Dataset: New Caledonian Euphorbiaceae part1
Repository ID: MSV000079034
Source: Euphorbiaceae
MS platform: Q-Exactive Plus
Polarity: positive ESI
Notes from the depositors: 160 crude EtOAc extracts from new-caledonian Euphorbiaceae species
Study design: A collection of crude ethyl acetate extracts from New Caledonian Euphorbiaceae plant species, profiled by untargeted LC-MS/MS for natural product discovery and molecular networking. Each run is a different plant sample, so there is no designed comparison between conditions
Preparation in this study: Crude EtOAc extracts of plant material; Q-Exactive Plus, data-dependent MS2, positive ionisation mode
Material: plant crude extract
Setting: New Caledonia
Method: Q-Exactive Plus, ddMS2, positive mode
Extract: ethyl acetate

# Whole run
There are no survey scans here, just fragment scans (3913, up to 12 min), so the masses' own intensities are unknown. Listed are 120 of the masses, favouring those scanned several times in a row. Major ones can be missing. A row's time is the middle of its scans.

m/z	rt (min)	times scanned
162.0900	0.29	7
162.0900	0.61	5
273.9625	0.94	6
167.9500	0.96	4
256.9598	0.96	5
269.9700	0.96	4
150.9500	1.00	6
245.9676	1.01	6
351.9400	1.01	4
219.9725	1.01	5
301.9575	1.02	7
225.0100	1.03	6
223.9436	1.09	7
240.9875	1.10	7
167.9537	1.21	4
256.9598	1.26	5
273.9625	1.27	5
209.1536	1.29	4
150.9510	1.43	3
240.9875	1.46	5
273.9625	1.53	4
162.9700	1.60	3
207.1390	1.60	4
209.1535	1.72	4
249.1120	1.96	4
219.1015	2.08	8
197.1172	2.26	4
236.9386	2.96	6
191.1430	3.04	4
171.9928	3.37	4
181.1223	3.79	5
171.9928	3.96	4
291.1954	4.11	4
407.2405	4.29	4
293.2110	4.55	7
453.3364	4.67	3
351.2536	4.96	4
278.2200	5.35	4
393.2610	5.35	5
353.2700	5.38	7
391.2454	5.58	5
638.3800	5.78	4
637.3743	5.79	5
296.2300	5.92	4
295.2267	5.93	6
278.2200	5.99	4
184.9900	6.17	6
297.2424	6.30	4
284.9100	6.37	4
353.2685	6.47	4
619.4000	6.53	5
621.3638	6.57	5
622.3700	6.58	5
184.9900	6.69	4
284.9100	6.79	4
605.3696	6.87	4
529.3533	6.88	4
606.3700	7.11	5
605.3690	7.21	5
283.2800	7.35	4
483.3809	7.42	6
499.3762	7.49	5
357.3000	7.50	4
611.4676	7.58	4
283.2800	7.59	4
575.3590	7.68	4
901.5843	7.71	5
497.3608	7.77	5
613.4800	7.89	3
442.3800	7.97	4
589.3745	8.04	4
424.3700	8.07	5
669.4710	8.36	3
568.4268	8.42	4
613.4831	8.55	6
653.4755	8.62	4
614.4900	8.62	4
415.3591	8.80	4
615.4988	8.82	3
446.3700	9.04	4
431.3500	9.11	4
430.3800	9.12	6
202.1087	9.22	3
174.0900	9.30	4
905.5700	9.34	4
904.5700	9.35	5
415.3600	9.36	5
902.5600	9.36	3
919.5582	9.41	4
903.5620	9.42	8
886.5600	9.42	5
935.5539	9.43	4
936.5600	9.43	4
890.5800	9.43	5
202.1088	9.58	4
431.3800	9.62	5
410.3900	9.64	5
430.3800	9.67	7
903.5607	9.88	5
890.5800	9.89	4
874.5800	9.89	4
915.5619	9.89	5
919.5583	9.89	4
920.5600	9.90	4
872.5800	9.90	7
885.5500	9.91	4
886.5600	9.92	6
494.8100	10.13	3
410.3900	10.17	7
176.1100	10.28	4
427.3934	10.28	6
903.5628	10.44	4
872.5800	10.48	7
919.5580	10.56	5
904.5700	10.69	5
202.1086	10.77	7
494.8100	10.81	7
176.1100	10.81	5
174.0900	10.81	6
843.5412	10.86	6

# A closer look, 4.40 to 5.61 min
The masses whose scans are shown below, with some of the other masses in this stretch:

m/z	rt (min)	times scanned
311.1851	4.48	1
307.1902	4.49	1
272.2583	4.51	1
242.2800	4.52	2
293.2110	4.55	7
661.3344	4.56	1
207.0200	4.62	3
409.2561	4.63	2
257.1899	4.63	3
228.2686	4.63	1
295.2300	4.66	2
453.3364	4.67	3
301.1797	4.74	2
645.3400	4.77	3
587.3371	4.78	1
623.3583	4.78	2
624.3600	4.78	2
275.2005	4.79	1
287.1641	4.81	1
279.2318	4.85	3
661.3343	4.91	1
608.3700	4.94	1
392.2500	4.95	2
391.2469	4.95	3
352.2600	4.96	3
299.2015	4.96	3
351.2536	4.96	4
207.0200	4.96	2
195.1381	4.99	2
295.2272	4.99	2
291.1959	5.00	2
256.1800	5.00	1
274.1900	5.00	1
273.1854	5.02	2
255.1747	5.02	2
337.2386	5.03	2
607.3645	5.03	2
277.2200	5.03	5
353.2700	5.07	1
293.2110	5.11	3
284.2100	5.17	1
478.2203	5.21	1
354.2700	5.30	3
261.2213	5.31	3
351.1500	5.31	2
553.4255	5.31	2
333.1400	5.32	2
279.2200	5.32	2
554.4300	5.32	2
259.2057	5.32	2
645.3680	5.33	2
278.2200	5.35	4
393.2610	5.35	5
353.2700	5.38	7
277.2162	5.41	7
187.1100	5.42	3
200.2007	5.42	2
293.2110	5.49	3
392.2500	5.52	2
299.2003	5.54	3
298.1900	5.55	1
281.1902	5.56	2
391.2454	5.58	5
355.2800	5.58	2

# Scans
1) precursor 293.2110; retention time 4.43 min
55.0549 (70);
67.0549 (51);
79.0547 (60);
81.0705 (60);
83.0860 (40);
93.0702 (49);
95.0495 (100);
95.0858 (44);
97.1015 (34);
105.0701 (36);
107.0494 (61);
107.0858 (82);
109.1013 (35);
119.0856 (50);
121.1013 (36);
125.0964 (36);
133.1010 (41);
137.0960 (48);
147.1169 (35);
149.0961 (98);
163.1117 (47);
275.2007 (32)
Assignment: FA 18:3;O2, C18H30O4, [M+H-H2O]+ (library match).
Fragment ions: 275.2007 = C18H27O2+ loss of H2O; 163.1117 = C11H15O+ loss of C7H14O2; 149.0961 = C10H13O+ loss of C8H16O2; 147.1169 = C11H15+ loss of C7H14O3; 137.0960 = C9H13O+ loss of C9H16O2; 125.0964 = C8H13O+ loss of C10H16O2; 119.0856 = C9H11+ loss of C9H18O3; 109.1013 = C8H13+ loss of C10H16O3; 107.0858 = C8H11+ loss of C10H18O3; 107.0494 = C7H7O+ loss of C11H22O2; 105.0701 = C8H9+ loss of C10H20O3; 97.1015 = C7H13+ loss of C11H16O3; 95.0858 = C7H11+ loss of C11H18O3; 95.0495 = C6H7O+ loss of C12H22O2; 93.0702 = C7H9+; 83.0860 = C6H11+; 81.0705 = C6H9+; 79.0547 = C6H7+; 67.0549 = C5H7+; 55.0549 = C4H7+

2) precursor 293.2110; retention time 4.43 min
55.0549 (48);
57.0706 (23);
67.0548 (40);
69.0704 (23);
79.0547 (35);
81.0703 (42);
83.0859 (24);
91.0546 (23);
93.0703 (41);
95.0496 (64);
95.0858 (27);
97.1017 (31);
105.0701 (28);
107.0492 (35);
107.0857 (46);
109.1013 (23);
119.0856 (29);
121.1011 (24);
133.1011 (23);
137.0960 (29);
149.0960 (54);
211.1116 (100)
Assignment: Formula only (level 4): ion C18H29O3+; adduct uncertain.
Fragment ions: 149.0960 = C10H13O+ loss of C8H16O2; 137.0960 = C9H13O+ loss of C9H16O2; 119.0856 = C9H11+ loss of C9H18O3; 109.1013 = C8H13+ loss of C10H16O3; 107.0857 = C8H11+ loss of C10H18O3; 107.0492 = C7H7O+ loss of C11H22O2; 105.0701 = C8H9+ loss of C10H20O3; 97.1017 = C7H13+ loss of C11H16O3; 95.0858 = C7H11+ loss of C11H18O3; 95.0496 = C6H7O+ loss of C12H22O2; 93.0703 = C7H9+; 91.0546 = C7H7+; 83.0859 = C6H11+; 81.0703 = C6H9+; 79.0547 = C6H7+; 69.0704 = C5H9+; 67.0548 = C5H7+; 57.0706 = C4H9+; 55.0549 = C4H7+

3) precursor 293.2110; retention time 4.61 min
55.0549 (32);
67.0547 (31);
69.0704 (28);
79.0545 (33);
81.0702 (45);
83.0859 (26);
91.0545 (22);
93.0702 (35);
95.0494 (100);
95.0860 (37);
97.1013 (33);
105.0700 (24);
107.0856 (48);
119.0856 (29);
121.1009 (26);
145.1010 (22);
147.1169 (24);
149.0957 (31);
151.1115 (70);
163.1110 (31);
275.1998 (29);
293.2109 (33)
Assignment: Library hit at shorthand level: FA 18:3;O2 | C18H30O4 | [M+H-H2O]+. Class: fatty acid.
Fragment ions: 293.2109 = C18H29O3+ precursor; 163.1110 = C11H15O+ loss of C7H14O2; 149.0957 = C10H13O+ loss of C8H16O2; 147.1169 = C11H15+ loss of C7H14O3; 145.1010 = C11H13+ loss of C7H16O3; 119.0856 = C9H11+ loss of C9H18O3; 107.0856 = C8H11+ loss of C10H18O3; 105.0700 = C8H9+ loss of C10H20O3; 97.1013 = C7H13+ loss of C11H16O3; 95.0860 = C7H11+ loss of C11H18O3; 95.0494 = C6H7O+ loss of C12H22O2; 93.0702 = C7H9+; 91.0545 = C7H7+; 83.0859 = C6H11+; 81.0702 = C6H9+; 79.0545 = C6H7+; 69.0704 = C5H9+; 67.0547 = C5H7+; 55.0549 = C4H7+

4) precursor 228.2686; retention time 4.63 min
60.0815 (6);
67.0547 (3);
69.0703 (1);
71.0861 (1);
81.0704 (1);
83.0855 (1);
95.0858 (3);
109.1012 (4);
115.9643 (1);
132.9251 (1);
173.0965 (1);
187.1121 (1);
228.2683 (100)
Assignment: Fragments with one fitting formula: 71.0861 C5H11+.

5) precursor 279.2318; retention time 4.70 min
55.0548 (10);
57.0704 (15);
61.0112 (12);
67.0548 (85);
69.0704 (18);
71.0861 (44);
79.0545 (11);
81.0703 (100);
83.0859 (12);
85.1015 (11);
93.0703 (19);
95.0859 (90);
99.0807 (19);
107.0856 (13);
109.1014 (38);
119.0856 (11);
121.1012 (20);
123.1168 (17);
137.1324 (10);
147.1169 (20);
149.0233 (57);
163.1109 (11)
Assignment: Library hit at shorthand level: FA 18:2;O | C18H32O3 | [M+H-H2O]+. Belongs to fatty acid.
Fragment ions: 147.1169 = C11H15+ loss of C7H16O2; 137.1324 = C10H17+ loss of C8H14O2; 123.1168 = C9H15+ loss of C9H16O2; 119.0856 = C9H11+ loss of C9H20O2; 109.1014 = C8H13+ loss of C10H18O2; 107.0856 = C8H11+ loss of C10H20O2; 99.0807 = C6H11O+ loss of C12H20O; 95.0859 = C7H11+ loss of C11H20O2; 93.0703 = C7H9+ loss of C11H22O2; 85.1015 = C6H13+ loss of C12H18O2; 83.0859 = C6H11+ loss of C12H20O2; 81.0703 = C6H9+ loss of C12H22O2; 79.0545 = C6H7+; 71.0861 = C5H11+; 69.0704 = C5H9+; 67.0548 = C5H7+; 57.0704 = C4H9+; 55.0548 = C4H7+

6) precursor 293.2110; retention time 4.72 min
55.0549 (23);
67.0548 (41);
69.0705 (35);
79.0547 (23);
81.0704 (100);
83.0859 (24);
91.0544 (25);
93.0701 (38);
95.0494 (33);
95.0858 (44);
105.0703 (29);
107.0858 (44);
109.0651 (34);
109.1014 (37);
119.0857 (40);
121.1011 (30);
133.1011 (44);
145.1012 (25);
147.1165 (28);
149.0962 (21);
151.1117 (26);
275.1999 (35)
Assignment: [M+H-2H2O]+ of FA 18:2;O3, C18H32O5; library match, given at the level the spectrum supports.
Fragment ions: 151.1117 = C10H15O+ loss of C8H14O2; 149.0962 = C10H13O+ loss of C8H16O2; 147.1165 = C11H15+ loss of C7H14O3; 145.1012 = C11H13+ loss of C7H16O3; 119.0857 = C9H11+ loss of C9H18O3; 109.1014 = C8H13+ loss of C10H16O3; 109.0651 = C7H9O+ loss of C11H20O2; 107.0858 = C8H11+ loss of C10H18O3; 105.0703 = C8H9+ loss of C10H20O3; 95.0858 = C7H11+ loss of C11H18O3; 95.0494 = C6H7O+ loss of C12H22O2; 93.0701 = C7H9+; 91.0544 = C7H7+; 83.0859 = C6H11+; 81.0704 = C6H9+; 79.0547 = C6H7+; 69.0705 = C5H9+; 67.0548 = C5H7+; 55.0549 = C4H7+

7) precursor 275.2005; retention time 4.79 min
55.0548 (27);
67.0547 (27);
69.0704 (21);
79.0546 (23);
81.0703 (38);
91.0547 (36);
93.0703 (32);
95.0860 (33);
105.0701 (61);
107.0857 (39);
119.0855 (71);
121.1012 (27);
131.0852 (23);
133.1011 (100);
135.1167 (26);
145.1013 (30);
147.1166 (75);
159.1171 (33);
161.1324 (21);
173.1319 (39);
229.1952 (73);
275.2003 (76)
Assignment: C18H28O3, seen as [M+H-H2O]+: FA 18:4;O. Belongs to fatty acid.
Fragment ions: 275.2003 = C18H27O2+ precursor; 229.1952 = C17H25+ loss of CH2O2; 173.1319 = C13H17+ loss of C5H10O2; 161.1324 = C12H17+ loss of C6H10O2; 159.1171 = C12H15+ loss of C6H12O2; 147.1166 = C11H15+ loss of C7H12O2; 145.1013 = C11H13+ loss of C7H14O2; 131.0852 = C10H11+ loss of C8H16O2; 119.0855 = C9H11+ loss of C9H16O2; 107.0857 = C8H11+ loss of C10H16O2; 105.0701 = C8H9+ loss of C10H18O2; 95.0860 = C7H11+ loss of C11H16O2; 93.0703 = C7H9+ loss of C11H18O2; 91.0547 = C7H7+ loss of C11H20O2; 81.0703 = C6H9+ loss of C12H18O2; 79.0546 = C6H7+ loss of C12H20O2; 69.0704 = C5H9+; 67.0547 = C5H7+; 55.0548 = C4H7+

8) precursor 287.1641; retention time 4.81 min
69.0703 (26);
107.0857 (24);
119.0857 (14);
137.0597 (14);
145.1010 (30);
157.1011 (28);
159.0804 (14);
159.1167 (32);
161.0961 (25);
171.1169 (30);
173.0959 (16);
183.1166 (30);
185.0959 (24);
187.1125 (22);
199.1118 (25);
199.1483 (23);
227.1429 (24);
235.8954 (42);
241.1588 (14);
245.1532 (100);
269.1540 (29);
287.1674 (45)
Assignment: Fragments with one fitting formula: 173.0959 C12H13O+, 171.1169 C13H15+, 159.1167 C12H15+, 157.1011 C12H13+, 145.1010 C11H13+, 119.0857 C9H11+, 107.0857 C8H11+, 69.0703 C5H9+.

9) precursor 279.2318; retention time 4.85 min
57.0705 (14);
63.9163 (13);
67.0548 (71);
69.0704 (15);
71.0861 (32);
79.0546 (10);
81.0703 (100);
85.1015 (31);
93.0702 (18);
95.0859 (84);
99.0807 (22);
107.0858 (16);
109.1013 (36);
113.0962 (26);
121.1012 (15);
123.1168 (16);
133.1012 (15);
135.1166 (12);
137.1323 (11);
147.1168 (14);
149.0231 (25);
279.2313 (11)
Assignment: [M+H-H2O]+ of FA 18:2;O, C18H32O3; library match, given at the level the spectrum supports. Compound class: fatty acid.
Fragment ions: 279.2313 = C18H31O2+ precursor; 147.1168 = C11H15+ loss of C7H16O2; 137.1323 = C10H17+ loss of C8H14O2; 123.1168 = C9H15+ loss of C9H16O2; 113.0962 = C7H13O+ loss of C11H18O; 109.1013 = C8H13+ loss of C10H18O2; 107.0858 = C8H11+ loss of C10H20O2; 99.0807 = C6H11O+ loss of C12H20O; 95.0859 = C7H11+ loss of C11H20O2; 93.0702 = C7H9+ loss of C11H22O2; 85.1015 = C6H13+ loss of C12H18O2; 81.0703 = C6H9+ loss of C12H22O2; 79.0546 = C6H7+; 71.0861 = C5H11+; 69.0704 = C5H9+; 67.0548 = C5H7+; 57.0705 = C4H9+

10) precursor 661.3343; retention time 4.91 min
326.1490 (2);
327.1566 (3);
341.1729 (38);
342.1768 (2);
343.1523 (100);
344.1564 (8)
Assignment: Not annotated.

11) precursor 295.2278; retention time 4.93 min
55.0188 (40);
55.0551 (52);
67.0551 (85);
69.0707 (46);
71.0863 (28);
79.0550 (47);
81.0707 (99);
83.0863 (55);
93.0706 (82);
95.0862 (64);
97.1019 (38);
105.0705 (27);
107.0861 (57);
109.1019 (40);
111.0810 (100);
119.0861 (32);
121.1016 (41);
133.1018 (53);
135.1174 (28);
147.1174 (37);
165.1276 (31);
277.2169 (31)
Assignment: Ion C18H31O3+; neutral C18H30O3, RDBE 4; structure open.
Fragment ions: 277.2169 = C18H29O2+ loss of H2O; 165.1276 = C11H17O+ loss of C7H14O2; 147.1174 = C11H15+ loss of C7H16O3; 119.0861 = C9H11+ loss of C9H20O3; 111.0810 = C7H11O+ loss of C11H20O2; 109.1019 = C8H13+ loss of C10H18O3; 107.0861 = C8H11+ loss of C10H20O3; 105.0705 = C8H9+ loss of C10H22O3; 97.1019 = C7H13+ loss of C11H18O3; 95.0862 = C7H11+; 93.0706 = C7H9+; 83.0863 = C6H11+; 81.0707 = C6H9+; 79.0550 = C6H7+; 71.0863 = C5H11+; 69.0707 = C5H9+; 67.0551 = C5H7+; 55.0551 = C4H7+; 55.0188 = C3H3O+

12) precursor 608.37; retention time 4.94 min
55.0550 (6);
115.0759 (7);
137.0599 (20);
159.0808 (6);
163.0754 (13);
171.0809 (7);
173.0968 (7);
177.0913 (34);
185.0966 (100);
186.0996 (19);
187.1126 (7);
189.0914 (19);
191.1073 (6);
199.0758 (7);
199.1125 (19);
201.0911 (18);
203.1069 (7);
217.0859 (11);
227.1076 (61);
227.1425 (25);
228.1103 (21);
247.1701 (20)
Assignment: Fragments with one fitting formula: 137.0599 C8H9O2+, 115.0759 C6H11O2+.

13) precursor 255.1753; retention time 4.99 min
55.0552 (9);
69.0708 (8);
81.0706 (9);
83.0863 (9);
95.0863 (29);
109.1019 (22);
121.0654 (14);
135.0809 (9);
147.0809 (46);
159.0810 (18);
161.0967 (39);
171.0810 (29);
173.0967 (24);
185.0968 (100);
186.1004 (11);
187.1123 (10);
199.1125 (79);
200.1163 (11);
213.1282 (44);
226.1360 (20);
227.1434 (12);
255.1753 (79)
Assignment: Fragments with one fitting formula: 135.0809 C9H11O+, 121.0654 C8H9O+.

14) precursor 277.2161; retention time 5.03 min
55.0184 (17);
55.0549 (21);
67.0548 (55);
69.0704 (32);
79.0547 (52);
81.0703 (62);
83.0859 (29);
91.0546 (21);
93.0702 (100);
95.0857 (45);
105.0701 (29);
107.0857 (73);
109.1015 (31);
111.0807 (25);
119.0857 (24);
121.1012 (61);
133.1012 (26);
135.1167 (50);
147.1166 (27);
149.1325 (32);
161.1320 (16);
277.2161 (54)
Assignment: [M+H]+ of FA 18:4, C18H28O2; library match, given at the level the spectrum supports.
Fragment ions: 277.2161 = C18H29O2+ precursor; 161.1320 = C12H17+ loss of C6H12O2; 149.1325 = C11H17+ loss of C7H12O2; 147.1166 = C11H15+ loss of C7H14O2; 119.0857 = C9H11+ loss of C9H18O2; 111.0807 = C7H11O+ loss of C11H18O; 109.1015 = C8H13+ loss of C10H16O2; 107.0857 = C8H11+ loss of C10H18O2; 105.0701 = C8H9+ loss of C10H20O2; 95.0857 = C7H11+ loss of C11H18O2; 93.0702 = C7H9+ loss of C11H20O2; 91.0546 = C7H7+ loss of C11H22O2; 83.0859 = C6H11+ loss of C12H18O2; 81.0703 = C6H9+ loss of C12H20O2; 79.0547 = C6H7+ loss of C12H22O2; 69.0704 = C5H9+; 67.0548 = C5H7+; 55.0549 = C4H7+

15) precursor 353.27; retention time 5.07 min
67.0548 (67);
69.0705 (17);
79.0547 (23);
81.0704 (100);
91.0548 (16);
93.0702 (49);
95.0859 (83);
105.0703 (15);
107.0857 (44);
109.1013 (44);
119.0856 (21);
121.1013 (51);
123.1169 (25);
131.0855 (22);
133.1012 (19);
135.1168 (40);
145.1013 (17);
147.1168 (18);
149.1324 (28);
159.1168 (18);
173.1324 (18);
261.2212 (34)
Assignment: MG 18:3, C21H36O4, [M+H]+ (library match). Compound class: monoacylglycerol.
Fragment ions: 261.2212 = C18H29O+ loss of C3H8O3; 173.1324 = C13H17+; 159.1168 = C12H15+; 149.1324 = C11H17+; 147.1168 = C11H15+; 145.1013 = C11H13+; 131.0855 = C10H11+; 123.1169 = C9H15+; 119.0856 = C9H11+; 109.1013 = C8H13+; 107.0857 = C8H11+; 105.0703 = C8H9+; 95.0859 = C7H11+; 93.0702 = C7H9+; 91.0548 = C7H7+; 81.0704 = C6H9+; 79.0547 = C6H7+; 69.0705 = C5H9+; 67.0548 = C5H7+

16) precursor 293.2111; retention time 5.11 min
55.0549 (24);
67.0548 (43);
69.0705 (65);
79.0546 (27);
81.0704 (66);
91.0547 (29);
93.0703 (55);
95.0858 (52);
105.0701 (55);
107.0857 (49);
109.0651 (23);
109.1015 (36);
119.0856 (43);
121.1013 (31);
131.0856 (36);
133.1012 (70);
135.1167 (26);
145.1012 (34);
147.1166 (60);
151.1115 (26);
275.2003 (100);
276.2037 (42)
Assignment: FA 18:2;O3, C18H32O5, [M+H-2H2O]+ (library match). Only the carbons, unsaturation and extra oxygens of the chain are known.
Fragment ions: 275.2003 = C18H27O2+ loss of H2O; 151.1115 = C10H15O+ loss of C8H14O2; 147.1166 = C11H15+ loss of C7H14O3; 145.1012 = C11H13+ loss of C7H16O3; 131.0856 = C10H11+ loss of C8H18O3; 119.0856 = C9H11+ loss of C9H18O3; 109.1015 = C8H13+ loss of C10H16O3; 109.0651 = C7H9O+ loss of C11H20O2; 107.0857 = C8H11+ loss of C10H18O3; 105.0701 = C8H9+ loss of C10H20O3; 95.0858 = C7H11+ loss of C11H18O3; 93.0703 = C7H9+; 91.0547 = C7H7+; 81.0704 = C6H9+; 79.0546 = C6H7+; 69.0705 = C5H9+; 67.0548 = C5H7+; 55.0549 = C4H7+

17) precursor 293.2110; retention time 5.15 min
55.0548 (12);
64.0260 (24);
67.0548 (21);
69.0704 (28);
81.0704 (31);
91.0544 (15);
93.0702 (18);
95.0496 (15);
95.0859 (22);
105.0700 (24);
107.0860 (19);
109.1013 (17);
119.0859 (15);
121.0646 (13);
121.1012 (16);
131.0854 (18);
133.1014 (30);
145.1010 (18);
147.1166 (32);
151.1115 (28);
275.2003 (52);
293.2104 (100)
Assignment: [M+H-2H2O]+ of FA 18:2;O3, C18H32O5; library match, given at the level the spectrum supports. The places of the oxygens and of any double bond are not determined.
Fragment ions: 293.2104 = C18H29O3+ precursor; 275.2003 = C18H27O2+ loss of H2O; 151.1115 = C10H15O+ loss of C8H14O2; 147.1166 = C11H15+ loss of C7H14O3; 145.1010 = C11H13+ loss of C7H16O3; 131.0854 = C10H11+ loss of C8H18O3; 121.0646 = C8H9O+ loss of C10H20O2; 119.0859 = C9H11+ loss of C9H18O3; 109.1013 = C8H13+ loss of C10H16O3; 107.0860 = C8H11+ loss of C10H18O3; 105.0700 = C8H9+ loss of C10H20O3; 95.0859 = C7H11+ loss of C11H18O3; 95.0496 = C6H7O+ loss of C12H22O2; 93.0702 = C7H9+; 91.0544 = C7H7+; 81.0704 = C6H9+; 69.0704 = C5H9+; 67.0548 = C5H7+; 55.0548 = C4H7+

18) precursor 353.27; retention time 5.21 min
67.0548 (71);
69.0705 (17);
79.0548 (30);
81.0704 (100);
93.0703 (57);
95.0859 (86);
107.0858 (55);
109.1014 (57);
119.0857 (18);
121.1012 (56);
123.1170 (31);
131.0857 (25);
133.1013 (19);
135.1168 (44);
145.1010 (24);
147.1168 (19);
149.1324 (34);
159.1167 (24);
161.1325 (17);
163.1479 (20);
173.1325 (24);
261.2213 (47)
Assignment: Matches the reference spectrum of MG 18:3: C21H36O4, ion [M+H]+.
Fragment ions: 261.2213 = C18H29O+ loss of C3H8O3; 173.1325 = C13H17+; 163.1479 = C12H19+ loss of C9H18O4; 161.1325 = C12H17+ loss of C9H20O4; 159.1167 = C12H15+; 149.1324 = C11H17+; 147.1168 = C11H15+; 145.1010 = C11H13+; 131.0857 = C10H11+; 123.1170 = C9H15+; 119.0857 = C9H11+; 109.1014 = C8H13+; 107.0858 = C8H11+; 95.0859 = C7H11+; 93.0703 = C7H9+; 81.0704 = C6H9+; 79.0548 = C6H7+; 69.0705 = C5H9+; 67.0548 = C5H7+

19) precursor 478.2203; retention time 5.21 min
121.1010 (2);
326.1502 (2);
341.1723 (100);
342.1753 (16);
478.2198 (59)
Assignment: Not annotated.

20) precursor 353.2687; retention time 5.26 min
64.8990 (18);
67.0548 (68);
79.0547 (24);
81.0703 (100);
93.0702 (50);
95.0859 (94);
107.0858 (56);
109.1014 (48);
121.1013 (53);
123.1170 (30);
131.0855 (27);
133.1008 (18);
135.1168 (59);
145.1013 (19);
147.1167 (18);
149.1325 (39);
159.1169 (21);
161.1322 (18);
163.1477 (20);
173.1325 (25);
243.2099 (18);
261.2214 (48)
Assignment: Lipid MG 18:3 (C21H36O4, [M+H]+), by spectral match. (monoacylglycerol).
Fragment ions: 261.2214 = C18H29O+ loss of C3H8O3; 173.1325 = C13H17+; 163.1477 = C12H19+ loss of C9H18O4; 161.1322 = C12H17+ loss of C9H20O4; 159.1169 = C12H15+; 149.1325 = C11H17+; 147.1167 = C11H15+; 145.1013 = C11H13+; 131.0855 = C10H11+; 123.1170 = C9H15+; 109.1014 = C8H13+; 107.0858 = C8H11+; 95.0859 = C7H11+; 93.0702 = C7H9+; 81.0703 = C6H9+; 79.0547 = C6H7+; 67.0548 = C5H7+

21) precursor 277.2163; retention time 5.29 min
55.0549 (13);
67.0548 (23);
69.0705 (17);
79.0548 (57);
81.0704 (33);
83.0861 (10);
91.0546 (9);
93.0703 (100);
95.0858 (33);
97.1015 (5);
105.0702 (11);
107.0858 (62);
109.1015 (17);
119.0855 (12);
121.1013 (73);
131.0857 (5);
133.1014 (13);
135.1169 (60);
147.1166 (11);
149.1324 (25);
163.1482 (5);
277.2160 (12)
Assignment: C18H30O3, seen as [M+H-H2O]+: FA 18:3;O.
Fragment ions: 277.2160 = C18H29O2+ precursor; 163.1482 = C12H19+ loss of C6H10O2; 149.1324 = C11H17+ loss of C7H12O2; 147.1166 = C11H15+ loss of C7H14O2; 131.0857 = C10H11+ loss of C8H18O2; 119.0855 = C9H11+ loss of C9H18O2; 109.1015 = C8H13+ loss of C10H16O2; 107.0858 = C8H11+ loss of C10H18O2; 105.0702 = C8H9+ loss of C10H20O2; 97.1015 = C7H13+ loss of C11H16O2; 95.0858 = C7H11+ loss of C11H18O2; 93.0703 = C7H9+ loss of C11H20O2; 91.0546 = C7H7+ loss of C11H22O2; 83.0861 = C6H11+ loss of C12H18O2; 81.0704 = C6H9+ loss of C12H20O2; 79.0548 = C6H7+ loss of C12H22O2; 69.0705 = C5H9+; 67.0548 = C5H7+; 55.0549 = C4H7+

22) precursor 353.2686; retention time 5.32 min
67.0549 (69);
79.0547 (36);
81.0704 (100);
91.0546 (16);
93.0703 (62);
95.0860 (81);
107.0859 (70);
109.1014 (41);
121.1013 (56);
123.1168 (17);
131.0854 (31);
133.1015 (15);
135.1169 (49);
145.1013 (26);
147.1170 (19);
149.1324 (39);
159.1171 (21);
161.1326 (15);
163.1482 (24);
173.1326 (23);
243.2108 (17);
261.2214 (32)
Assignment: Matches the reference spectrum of MG 18:3: C21H36O4, ion [M+H]+.
Fragment ions: 261.2214 = C18H29O+ loss of C3H8O3; 243.2108 = C18H27+; 173.1326 = C13H17+; 163.1482 = C12H19+ loss of C9H18O4; 161.1326 = C12H17+ loss of C9H20O4; 159.1171 = C12H15+; 149.1324 = C11H17+; 147.1170 = C11H15+; 145.1013 = C11H13+; 131.0854 = C10H11+; 123.1168 = C9H15+; 109.1014 = C8H13+; 107.0859 = C8H11+; 95.0860 = C7H11+; 93.0703 = C7H9+; 91.0546 = C7H7+; 81.0704 = C6H9+; 79.0547 = C6H7+; 67.0549 = C5H7+

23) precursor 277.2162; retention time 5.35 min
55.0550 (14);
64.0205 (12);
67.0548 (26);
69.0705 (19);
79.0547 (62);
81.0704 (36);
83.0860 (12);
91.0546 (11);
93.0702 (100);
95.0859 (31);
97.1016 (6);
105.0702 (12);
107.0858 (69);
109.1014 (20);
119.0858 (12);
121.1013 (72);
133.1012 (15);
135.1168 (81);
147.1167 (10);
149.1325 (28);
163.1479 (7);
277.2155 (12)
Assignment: FA 18:3;O, C18H30O3, [M+H-H2O]+ (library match). (fatty acid).
Fragment ions: 277.2155 = C18H29O2+ precursor; 163.1479 = C12H19+ loss of C6H10O2; 149.1325 = C11H17+ loss of C7H12O2; 147.1167 = C11H15+ loss of C7H14O2; 119.0858 = C9H11+ loss of C9H18O2; 109.1014 = C8H13+ loss of C10H16O2; 107.0858 = C8H11+ loss of C10H18O2; 105.0702 = C8H9+ loss of C10H20O2; 97.1016 = C7H13+ loss of C11H16O2; 95.0859 = C7H11+ loss of C11H18O2; 93.0702 = C7H9+ loss of C11H20O2; 91.0546 = C7H7+ loss of C11H22O2; 83.0860 = C6H11+ loss of C12H18O2; 81.0704 = C6H9+ loss of C12H20O2; 79.0547 = C6H7+ loss of C12H22O2; 69.0705 = C5H9+; 67.0548 = C5H7+; 55.0550 = C4H7+

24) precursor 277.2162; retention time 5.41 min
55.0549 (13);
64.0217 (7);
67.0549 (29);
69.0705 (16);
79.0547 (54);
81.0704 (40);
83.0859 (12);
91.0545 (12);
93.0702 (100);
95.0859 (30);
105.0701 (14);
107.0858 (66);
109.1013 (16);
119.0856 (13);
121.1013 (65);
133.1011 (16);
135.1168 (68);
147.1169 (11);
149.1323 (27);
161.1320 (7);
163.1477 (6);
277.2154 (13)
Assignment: FA 18:3;O, C18H30O3, [M+H-H2O]+ (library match). The places of the oxygens and of any double bond are not determined.
Fragment ions: 277.2154 = C18H29O2+ precursor; 163.1477 = C12H19+ loss of C6H10O2; 161.1320 = C12H17+ loss of C6H12O2; 149.1323 = C11H17+ loss of C7H12O2; 147.1169 = C11H15+ loss of C7H14O2; 119.0856 = C9H11+ loss of C9H18O2; 109.1013 = C8H13+ loss of C10H16O2; 107.0858 = C8H11+ loss of C10H18O2; 105.0701 = C8H9+ loss of C10H20O2; 95.0859 = C7H11+ loss of C11H18O2; 93.0702 = C7H9+ loss of C11H20O2; 91.0545 = C7H7+ loss of C11H22O2; 83.0859 = C6H11+ loss of C12H18O2; 81.0704 = C6H9+ loss of C12H20O2; 79.0547 = C6H7+ loss of C12H22O2; 69.0705 = C5H9+; 67.0549 = C5H7+; 55.0549 = C4H7+

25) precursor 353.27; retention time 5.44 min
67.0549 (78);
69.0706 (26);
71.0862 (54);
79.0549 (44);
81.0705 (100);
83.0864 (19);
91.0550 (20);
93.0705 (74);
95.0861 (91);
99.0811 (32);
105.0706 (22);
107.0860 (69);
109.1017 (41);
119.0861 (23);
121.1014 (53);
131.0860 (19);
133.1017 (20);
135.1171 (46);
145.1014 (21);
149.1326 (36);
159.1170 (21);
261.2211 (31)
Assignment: [M+H]+ of MG 18:3, C21H36O4; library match, given at the level the spectrum supports.
Fragment ions: 261.2211 = C18H29O+ loss of C3H8O3; 159.1170 = C12H15+; 149.1326 = C11H17+; 145.1014 = C11H13+; 131.0860 = C10H11+; 119.0861 = C9H11+; 109.1017 = C8H13+; 107.0860 = C8H11+; 105.0706 = C8H9+; 99.0811 = C6H11O+; 95.0861 = C7H11+; 93.0705 = C7H9+; 91.0550 = C7H7+; 83.0864 = C6H11+; 81.0705 = C6H9+; 79.0549 = C6H7+; 69.0706 = C5H9+; 67.0549 = C5H7+

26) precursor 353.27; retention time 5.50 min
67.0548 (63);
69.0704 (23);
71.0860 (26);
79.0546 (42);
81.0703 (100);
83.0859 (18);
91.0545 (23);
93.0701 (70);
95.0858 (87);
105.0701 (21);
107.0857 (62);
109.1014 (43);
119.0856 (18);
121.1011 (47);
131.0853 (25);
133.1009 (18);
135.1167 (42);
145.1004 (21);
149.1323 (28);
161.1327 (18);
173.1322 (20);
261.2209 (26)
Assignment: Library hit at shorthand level: MG 18:3 | C21H36O4 | [M+H]+. Class: monoacylglycerol.
Fragment ions: 261.2209 = C18H29O+ loss of C3H8O3; 173.1322 = C13H17+; 161.1327 = C12H17+ loss of C9H20O4; 149.1323 = C11H17+; 145.1004 = C11H13+; 131.0853 = C10H11+; 119.0856 = C9H11+; 109.1014 = C8H13+; 107.0857 = C8H11+; 105.0701 = C8H9+; 95.0858 = C7H11+; 93.0701 = C7H9+; 91.0545 = C7H7+; 83.0859 = C6H11+; 81.0703 = C6H9+; 79.0546 = C6H7+; 69.0704 = C5H9+; 67.0548 = C5H7+

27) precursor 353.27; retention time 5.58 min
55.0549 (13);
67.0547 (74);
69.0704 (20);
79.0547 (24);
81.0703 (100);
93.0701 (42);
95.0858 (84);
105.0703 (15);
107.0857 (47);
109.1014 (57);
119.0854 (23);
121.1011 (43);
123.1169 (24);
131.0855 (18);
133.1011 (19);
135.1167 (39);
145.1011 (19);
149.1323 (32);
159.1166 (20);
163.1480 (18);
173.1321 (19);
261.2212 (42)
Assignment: C21H36O4, seen as [M+H]+: MG 18:3. Compound class: monoacylglycerol.
Fragment ions: 261.2212 = C18H29O+ loss of C3H8O3; 173.1321 = C13H17+; 163.1480 = C12H19+ loss of C9H18O4; 159.1166 = C12H15+; 149.1323 = C11H17+; 145.1011 = C11H13+; 131.0855 = C10H11+; 123.1169 = C9H15+; 119.0854 = C9H11+; 109.1014 = C8H13+; 107.0857 = C8H11+; 105.0703 = C8H9+; 95.0858 = C7H11+; 93.0701 = C7H9+; 81.0703 = C6H9+; 79.0547 = C6H7+; 69.0704 = C5H9+; 67.0547 = C5H7+; 55.0549 = C4H7+

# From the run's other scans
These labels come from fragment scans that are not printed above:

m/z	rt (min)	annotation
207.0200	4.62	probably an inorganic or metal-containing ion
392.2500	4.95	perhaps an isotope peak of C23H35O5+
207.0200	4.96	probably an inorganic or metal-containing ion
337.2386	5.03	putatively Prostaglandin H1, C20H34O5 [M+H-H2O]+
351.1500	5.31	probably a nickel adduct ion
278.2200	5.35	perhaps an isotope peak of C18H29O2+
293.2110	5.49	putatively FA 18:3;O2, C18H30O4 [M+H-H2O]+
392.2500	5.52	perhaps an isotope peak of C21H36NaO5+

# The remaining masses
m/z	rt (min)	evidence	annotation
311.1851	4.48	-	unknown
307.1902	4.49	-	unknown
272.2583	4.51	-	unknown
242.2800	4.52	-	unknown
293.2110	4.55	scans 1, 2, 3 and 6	putatively FA 18:3;O2, C18H30O4 [M+H-H2O]+
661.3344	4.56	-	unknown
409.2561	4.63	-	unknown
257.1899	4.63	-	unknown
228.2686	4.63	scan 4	unknown
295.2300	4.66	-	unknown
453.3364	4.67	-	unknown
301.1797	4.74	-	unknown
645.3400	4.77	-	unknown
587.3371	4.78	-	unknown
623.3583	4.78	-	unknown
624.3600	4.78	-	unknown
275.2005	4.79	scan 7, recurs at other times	putatively FA 18:4;O, C18H28O3 [M+H-H2O]+ (perhaps background, or a peak's tail)
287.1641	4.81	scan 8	unknown
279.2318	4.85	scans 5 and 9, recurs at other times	putatively FA 18:2;O, C18H32O3 [M+H-H2O]+ (perhaps background, or a peak's tail)
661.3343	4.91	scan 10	unknown
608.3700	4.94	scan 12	unknown
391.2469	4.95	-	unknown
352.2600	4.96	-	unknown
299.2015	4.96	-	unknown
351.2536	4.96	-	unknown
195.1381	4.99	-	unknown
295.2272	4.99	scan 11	C18H31O3+
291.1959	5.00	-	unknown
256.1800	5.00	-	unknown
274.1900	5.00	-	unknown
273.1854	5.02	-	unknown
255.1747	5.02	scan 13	unknown
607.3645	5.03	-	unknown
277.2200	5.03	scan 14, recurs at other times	putatively FA 18:4, C18H28O2 [M+H]+ (perhaps background, or a peak's tail)
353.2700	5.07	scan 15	putatively MG 18:3, C21H36O4 [M+H]+
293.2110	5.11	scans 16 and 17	putatively FA 18:2;O3, C18H32O5 [M+H-2H2O]+
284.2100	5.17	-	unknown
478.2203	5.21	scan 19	unknown
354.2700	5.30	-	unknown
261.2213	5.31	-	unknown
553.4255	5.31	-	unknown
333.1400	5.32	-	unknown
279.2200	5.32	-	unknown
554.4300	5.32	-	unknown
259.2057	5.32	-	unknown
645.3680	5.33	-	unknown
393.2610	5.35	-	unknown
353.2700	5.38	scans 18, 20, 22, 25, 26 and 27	putatively MG 18:3, C21H36O4 [M+H]+
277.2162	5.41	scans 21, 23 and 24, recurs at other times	putatively FA 18:3;O, C18H30O3 [M+H-H2O]+ (perhaps background, or a peak's tail)
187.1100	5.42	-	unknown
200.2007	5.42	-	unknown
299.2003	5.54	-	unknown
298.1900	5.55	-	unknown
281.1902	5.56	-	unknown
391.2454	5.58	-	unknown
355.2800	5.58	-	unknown